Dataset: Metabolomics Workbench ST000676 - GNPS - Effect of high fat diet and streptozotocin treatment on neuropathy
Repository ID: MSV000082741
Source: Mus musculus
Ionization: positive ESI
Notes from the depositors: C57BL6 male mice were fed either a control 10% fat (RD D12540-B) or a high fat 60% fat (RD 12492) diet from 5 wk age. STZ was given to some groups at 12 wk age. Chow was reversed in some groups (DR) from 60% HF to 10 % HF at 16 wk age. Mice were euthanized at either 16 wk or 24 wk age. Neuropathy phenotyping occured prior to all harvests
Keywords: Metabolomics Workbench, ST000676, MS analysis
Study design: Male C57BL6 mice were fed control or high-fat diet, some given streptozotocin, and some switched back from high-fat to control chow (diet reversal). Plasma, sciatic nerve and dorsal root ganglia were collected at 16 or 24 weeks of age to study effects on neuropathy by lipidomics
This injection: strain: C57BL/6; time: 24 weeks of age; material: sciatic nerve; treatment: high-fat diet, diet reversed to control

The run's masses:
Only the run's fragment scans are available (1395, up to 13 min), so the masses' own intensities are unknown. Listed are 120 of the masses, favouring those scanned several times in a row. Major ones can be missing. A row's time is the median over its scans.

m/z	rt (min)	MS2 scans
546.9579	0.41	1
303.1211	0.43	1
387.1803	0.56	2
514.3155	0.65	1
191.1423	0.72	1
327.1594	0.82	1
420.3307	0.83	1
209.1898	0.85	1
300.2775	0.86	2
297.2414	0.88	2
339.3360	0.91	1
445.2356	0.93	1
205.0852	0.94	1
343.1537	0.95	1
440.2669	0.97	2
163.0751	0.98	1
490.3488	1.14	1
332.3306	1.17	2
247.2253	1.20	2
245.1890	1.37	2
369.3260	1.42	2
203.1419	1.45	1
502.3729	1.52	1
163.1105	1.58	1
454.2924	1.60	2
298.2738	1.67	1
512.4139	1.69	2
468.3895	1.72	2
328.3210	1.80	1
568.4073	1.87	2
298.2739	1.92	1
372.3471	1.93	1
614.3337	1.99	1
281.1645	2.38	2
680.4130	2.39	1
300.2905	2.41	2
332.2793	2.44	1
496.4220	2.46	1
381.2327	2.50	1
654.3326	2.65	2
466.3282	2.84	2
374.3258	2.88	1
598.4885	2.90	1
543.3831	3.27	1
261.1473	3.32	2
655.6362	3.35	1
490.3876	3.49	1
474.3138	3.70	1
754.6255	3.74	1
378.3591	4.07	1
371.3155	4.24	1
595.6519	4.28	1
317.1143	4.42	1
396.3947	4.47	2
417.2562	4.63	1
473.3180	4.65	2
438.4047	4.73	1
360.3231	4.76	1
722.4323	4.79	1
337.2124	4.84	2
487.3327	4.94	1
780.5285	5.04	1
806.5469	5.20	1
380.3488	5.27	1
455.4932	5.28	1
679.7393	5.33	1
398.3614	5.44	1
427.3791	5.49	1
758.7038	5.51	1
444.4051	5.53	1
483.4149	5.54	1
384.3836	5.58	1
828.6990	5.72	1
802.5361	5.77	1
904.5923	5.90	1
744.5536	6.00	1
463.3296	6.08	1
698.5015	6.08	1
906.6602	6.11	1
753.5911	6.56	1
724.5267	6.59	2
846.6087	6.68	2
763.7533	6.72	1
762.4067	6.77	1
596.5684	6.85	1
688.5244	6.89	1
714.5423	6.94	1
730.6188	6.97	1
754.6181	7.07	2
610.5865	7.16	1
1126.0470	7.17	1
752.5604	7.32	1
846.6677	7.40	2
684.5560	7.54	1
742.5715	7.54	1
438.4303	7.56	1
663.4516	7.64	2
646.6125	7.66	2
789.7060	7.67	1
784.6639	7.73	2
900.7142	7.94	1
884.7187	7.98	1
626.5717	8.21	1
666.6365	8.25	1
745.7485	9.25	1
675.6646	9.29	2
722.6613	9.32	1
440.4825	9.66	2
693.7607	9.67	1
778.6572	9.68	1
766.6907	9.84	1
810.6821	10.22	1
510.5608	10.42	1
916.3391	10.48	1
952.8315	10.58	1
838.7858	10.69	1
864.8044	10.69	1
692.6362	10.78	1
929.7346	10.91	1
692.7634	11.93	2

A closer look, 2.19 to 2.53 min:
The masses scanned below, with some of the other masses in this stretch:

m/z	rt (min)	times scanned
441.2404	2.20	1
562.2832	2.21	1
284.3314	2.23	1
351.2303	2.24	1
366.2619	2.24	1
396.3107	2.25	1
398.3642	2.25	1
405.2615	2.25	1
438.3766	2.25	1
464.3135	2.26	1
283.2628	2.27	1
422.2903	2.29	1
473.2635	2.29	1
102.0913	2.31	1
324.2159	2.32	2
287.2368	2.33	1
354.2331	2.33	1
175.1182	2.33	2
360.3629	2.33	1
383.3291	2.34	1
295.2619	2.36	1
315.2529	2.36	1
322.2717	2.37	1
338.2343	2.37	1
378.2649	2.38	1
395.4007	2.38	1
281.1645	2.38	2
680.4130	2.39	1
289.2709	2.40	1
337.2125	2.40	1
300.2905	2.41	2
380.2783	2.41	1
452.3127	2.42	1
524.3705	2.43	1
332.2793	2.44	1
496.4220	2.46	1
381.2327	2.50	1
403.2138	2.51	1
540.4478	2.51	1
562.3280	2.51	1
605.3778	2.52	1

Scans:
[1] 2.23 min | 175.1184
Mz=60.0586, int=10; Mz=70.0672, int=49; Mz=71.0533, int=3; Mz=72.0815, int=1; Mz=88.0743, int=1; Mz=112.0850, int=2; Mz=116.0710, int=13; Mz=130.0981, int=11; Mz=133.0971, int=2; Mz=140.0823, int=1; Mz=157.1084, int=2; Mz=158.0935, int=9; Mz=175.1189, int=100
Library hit: Arginine; C6H14N4O2; [M+H]+; N=C(N)NCCCC(N)C(=O)O. Belongs to Organic acids and derivatives / Carboxylic acids and derivatives.
Annotated peaks:
- 72.0815 C4H10N+ (C2H5N3O2 lost)
- 116.0710 C5H10NO2+ (CH5N3 lost)
- 130.0981 C5H12N3O+ (CH3NO lost)
- 157.1084 C6H13N4O+ (H2O lost)
- 175.1189 C6H15N4O2+ (precursor)

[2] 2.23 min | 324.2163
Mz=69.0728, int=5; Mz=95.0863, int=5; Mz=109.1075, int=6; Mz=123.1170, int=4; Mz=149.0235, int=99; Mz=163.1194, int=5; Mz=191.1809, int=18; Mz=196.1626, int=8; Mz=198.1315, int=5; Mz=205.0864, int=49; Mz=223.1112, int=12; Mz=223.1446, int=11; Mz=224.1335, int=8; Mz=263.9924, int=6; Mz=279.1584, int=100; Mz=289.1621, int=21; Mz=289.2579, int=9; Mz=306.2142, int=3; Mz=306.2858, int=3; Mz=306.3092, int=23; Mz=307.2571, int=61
Losses from the precursor: C2H7N to 279.1584. By mass alone: 95.0863 C7H11+.

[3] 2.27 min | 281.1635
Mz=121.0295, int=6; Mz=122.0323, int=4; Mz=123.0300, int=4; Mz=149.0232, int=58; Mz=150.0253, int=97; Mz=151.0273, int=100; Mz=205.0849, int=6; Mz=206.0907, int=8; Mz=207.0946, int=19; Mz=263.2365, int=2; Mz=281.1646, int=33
Best ion formula, uncertain: C16H23O4+. What was isolated is the M+2 isotope of that ion.

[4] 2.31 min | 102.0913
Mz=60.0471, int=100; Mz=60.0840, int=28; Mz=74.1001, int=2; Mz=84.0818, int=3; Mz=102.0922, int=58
Best ion formula, uncertain: C5H12NO+.

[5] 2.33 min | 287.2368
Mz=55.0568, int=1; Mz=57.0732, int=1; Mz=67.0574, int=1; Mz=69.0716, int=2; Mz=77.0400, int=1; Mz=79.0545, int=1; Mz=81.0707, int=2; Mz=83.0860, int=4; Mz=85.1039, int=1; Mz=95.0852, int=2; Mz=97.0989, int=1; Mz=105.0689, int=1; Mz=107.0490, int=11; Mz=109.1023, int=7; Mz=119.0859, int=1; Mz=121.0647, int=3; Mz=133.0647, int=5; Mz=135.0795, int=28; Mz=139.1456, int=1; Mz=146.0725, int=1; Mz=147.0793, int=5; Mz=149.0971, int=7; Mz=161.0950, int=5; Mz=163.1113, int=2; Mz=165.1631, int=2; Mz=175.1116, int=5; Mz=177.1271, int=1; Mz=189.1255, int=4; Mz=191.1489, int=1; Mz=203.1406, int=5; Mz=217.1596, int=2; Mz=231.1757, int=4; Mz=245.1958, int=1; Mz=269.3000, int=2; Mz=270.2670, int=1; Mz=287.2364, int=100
C20H31O+; most likely C20H30O as [M+H]+. No structure assigned. Confidence 0.87.
Annotated peaks:
- 81.0707 C6H9+
- 83.0860 C6H11+
- 95.0852 C7H11+ (C13H20O lost)
- 107.0490 C7H7O+ (C13H24 lost)
- 121.0647 C8H9O+ (C12H22 lost)
- 133.0647 C9H9O+ (C11H22 lost)
- 135.0795 C9H11O+ (C11H20 lost)
- 147.0793 C10H11O+ (C10H20 lost)
- 161.0950 C11H13O+ (C9H18 lost)
- 163.1113 C11H15O+ (C9H16 lost)
- 165.1631 C12H21+ (C8H10O lost)
- 175.1116 C12H15O+ (C8H16 lost)
- 177.1271 C12H17O+ (C8H14 lost)
- 217.1596 C15H21O+ (C5H10 lost)
- 287.2364 C20H31O+ (precursor)

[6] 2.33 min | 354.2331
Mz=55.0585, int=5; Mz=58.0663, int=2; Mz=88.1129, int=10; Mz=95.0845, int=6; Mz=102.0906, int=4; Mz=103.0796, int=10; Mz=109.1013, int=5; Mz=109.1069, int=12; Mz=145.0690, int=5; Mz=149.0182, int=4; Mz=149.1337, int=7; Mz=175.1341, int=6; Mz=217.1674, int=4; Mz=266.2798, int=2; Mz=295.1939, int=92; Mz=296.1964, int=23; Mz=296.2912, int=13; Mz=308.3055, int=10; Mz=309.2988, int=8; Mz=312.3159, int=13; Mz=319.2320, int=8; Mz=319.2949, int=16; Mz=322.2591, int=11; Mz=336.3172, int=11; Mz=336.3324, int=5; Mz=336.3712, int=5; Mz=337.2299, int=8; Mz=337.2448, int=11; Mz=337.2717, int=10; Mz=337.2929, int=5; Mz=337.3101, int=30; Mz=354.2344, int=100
By mass alone: 109.1013 C8H13+, 95.0845 C7H11+, 88.1129 C5H14N+.

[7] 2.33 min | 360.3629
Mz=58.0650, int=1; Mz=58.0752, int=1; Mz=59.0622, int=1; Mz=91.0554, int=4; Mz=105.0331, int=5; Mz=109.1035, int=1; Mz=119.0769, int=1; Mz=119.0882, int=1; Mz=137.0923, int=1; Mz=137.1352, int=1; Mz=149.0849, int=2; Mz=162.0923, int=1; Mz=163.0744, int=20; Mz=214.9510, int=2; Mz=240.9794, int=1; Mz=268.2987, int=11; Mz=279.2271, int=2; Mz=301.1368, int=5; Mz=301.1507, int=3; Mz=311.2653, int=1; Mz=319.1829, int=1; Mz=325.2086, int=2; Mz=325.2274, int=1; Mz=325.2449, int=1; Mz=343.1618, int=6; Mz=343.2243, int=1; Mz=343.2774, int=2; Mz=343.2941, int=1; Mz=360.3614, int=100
Composition C25H46N+; not identified further. A better scan would help confirm this.

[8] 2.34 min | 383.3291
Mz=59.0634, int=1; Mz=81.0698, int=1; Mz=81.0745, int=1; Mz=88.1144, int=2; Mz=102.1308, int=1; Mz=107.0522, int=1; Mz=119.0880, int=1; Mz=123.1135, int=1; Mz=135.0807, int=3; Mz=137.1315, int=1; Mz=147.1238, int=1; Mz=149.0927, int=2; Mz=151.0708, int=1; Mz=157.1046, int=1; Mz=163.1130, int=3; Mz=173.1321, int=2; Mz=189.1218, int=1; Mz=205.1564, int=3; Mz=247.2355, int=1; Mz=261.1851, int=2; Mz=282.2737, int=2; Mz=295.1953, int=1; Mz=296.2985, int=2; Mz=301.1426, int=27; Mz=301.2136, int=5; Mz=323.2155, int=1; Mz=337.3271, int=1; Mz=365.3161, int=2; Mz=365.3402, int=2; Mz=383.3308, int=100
Best ion formula, uncertain: C27H43O+. The call may need more than this one scan.

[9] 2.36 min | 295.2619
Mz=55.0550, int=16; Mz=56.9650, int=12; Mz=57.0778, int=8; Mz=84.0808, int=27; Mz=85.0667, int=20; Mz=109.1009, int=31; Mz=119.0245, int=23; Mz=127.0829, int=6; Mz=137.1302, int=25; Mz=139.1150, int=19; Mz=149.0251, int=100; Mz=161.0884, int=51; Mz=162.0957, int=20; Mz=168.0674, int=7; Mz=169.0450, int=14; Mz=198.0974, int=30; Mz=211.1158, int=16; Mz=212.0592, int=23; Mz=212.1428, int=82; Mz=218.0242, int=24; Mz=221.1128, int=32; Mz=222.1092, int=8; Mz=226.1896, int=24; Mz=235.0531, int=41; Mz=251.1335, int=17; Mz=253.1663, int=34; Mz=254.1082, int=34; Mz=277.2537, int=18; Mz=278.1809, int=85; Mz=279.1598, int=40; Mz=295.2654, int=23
By mass alone: 109.1009 C8H13+, 84.0808 C5H10N+, 55.0550 C4H7+.

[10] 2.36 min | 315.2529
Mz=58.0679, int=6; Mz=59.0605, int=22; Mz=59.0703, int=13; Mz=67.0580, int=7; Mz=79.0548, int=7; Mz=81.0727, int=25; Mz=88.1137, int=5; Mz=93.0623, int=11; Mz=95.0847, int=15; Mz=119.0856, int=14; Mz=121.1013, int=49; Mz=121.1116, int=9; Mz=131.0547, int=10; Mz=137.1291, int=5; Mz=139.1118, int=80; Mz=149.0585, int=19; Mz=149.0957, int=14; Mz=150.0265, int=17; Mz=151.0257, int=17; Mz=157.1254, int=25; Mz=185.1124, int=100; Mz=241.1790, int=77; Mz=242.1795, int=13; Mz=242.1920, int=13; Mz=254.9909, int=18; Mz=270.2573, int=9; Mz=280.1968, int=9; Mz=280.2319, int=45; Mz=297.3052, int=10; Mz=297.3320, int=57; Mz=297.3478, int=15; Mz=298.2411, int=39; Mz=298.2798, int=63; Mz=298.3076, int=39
Composition C18H35O4+; not identified further.

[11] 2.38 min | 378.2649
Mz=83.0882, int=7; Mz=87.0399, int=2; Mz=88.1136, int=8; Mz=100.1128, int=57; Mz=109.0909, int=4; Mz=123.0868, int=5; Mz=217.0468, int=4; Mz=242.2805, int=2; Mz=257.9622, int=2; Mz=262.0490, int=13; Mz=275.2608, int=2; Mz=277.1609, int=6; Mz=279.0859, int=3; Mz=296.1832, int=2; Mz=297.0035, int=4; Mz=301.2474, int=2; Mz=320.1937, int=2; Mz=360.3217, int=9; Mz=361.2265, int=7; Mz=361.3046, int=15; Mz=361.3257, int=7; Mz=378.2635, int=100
Best ion formula, uncertain: C22H36NO4+. A better scan would help confirm this.

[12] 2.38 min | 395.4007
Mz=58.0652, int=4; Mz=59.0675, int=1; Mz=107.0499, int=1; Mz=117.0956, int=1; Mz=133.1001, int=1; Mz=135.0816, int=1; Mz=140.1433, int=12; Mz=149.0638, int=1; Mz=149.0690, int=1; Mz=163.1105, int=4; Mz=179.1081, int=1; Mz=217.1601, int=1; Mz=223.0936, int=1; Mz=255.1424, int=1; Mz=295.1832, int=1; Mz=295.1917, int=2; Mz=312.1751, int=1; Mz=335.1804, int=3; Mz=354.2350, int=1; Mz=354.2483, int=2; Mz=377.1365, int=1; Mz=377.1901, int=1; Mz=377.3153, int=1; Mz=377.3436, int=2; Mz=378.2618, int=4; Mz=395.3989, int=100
Best ion formula, uncertain: C25H51N2O+. A better scan would help confirm this.

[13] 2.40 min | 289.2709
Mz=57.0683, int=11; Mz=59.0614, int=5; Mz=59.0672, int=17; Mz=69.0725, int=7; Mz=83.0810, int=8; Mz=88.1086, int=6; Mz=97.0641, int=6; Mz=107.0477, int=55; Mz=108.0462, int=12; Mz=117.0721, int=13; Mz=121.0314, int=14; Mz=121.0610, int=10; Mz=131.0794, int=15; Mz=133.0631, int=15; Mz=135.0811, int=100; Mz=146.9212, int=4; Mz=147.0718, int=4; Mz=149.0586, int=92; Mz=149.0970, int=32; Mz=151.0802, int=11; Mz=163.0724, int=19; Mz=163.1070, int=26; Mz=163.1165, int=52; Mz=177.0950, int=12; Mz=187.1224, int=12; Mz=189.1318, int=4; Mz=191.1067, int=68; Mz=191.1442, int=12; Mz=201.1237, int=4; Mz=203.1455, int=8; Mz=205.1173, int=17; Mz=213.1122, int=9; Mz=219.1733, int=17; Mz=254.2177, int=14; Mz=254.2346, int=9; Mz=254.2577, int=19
No confident match or formula.

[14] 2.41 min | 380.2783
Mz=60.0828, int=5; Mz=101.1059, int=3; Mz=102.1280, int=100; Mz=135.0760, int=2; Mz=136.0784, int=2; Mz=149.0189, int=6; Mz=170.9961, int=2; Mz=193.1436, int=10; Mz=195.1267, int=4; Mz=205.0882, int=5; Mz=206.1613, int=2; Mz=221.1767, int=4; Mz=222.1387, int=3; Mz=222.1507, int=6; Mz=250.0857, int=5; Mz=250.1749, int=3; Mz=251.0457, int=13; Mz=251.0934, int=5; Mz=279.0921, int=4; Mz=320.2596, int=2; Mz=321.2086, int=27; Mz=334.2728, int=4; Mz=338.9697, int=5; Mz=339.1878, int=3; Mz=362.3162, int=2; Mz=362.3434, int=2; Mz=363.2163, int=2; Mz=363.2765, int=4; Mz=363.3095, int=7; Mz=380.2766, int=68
Ranked ion formulas (unconfirmed): C22H38NO4+, score 0.40. By mass alone: 102.1280 C6H16N+.

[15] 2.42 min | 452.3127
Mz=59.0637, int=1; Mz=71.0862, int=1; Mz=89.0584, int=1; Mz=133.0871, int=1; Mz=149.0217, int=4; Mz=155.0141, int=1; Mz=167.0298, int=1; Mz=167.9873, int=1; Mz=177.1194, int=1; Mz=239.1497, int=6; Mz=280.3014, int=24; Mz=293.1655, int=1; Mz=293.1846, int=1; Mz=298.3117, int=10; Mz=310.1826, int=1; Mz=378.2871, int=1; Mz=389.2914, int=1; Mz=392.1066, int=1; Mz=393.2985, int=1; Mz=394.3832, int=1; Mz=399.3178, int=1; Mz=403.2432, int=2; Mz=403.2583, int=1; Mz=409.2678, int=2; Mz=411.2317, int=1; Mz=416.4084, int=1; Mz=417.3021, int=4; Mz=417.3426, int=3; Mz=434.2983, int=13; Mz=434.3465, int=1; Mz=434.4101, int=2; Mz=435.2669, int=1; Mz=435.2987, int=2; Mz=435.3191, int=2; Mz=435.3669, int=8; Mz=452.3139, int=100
Best ion formula, uncertain: C22H47NO6P+. A better scan would help confirm this.

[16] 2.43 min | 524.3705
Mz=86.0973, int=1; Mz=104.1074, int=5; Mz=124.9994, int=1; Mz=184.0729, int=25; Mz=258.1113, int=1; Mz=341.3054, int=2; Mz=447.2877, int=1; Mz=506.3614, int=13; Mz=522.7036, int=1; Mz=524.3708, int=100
Level 3: LPC 18:0 | C26H54NO7P | [M+H]+. The spectrum gives chain length, not branching or attachment site.
Annotated peaks:
- 104.1074 C5H14NO+
- 124.9994 C2H6O4P+
- 184.0729 C5H15NO4P+
- 341.3054 C21H41O3+ (C5H14NO4P lost)
- 506.3614 C26H53NO6P+ (H2O lost)
- 524.3708 C26H55NO7P+ (precursor)

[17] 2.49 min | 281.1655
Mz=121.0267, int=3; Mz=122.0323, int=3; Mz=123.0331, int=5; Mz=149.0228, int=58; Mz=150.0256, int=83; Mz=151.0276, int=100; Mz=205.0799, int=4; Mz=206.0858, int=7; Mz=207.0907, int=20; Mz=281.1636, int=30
Best ion formula, uncertain: C16H23O4+. What was isolated is the M+2 isotope of that ion.

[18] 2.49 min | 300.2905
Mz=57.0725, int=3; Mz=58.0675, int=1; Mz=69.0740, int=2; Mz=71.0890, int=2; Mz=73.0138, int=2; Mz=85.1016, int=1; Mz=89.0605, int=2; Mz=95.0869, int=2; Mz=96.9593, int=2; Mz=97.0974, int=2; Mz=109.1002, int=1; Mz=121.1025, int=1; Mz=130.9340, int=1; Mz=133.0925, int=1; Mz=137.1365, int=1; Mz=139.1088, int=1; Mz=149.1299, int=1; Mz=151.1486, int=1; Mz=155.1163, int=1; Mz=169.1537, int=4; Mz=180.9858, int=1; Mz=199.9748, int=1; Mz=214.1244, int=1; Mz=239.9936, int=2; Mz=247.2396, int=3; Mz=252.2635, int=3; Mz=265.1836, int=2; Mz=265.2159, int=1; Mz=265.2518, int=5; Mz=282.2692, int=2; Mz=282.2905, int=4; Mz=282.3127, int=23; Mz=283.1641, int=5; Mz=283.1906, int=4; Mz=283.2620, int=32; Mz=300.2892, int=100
Composition C18H38NO2+; not identified further.

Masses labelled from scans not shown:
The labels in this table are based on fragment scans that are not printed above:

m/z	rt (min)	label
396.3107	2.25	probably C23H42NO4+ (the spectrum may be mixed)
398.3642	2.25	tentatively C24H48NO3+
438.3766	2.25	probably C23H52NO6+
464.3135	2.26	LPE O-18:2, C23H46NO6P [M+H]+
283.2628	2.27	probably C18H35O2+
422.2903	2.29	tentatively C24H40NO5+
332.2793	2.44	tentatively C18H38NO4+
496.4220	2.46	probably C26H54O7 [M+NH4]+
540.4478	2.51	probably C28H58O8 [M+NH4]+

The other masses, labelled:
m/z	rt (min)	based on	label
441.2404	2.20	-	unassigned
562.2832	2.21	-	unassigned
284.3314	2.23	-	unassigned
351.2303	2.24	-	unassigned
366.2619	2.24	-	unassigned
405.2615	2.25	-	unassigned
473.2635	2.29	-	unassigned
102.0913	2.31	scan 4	tentatively C5H12NO+
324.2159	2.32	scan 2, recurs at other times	unassigned (perhaps background, or a peak's tail)
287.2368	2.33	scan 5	probably C20H30O [M+H]+
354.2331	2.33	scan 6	unassigned
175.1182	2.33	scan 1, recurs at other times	putatively Arginine, C6H14N4O2 [M+H]+ (perhaps background, or a peak's tail)
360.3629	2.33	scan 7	probably C25H46N+
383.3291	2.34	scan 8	tentatively C27H43O+
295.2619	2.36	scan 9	unassigned
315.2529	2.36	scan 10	probably C18H35O4+
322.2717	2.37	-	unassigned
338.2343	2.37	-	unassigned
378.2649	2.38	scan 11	tentatively C22H36NO4+
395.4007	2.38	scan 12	tentatively C25H51N2O+
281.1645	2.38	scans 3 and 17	perhaps an isotope peak of C16H23O4+
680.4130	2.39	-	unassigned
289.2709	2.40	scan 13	unassigned
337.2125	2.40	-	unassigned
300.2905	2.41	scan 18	probably C18H38NO2+
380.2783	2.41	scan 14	unassigned
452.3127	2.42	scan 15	tentatively C22H47NO6P+
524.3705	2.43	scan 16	LPC 18:0, C26H54NO7P [M+H]+
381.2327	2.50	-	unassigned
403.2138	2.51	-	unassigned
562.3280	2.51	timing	probably [M+K]+ of the molecule that gives 524.3705 (LPC 18:0)
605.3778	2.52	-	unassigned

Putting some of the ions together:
- At 2.43 min, 2 masses probably come from one molecule, LPC 18:0 (C26H54NO7P): 524.3705 [M+H]+ and 562.3280 [M+K]+.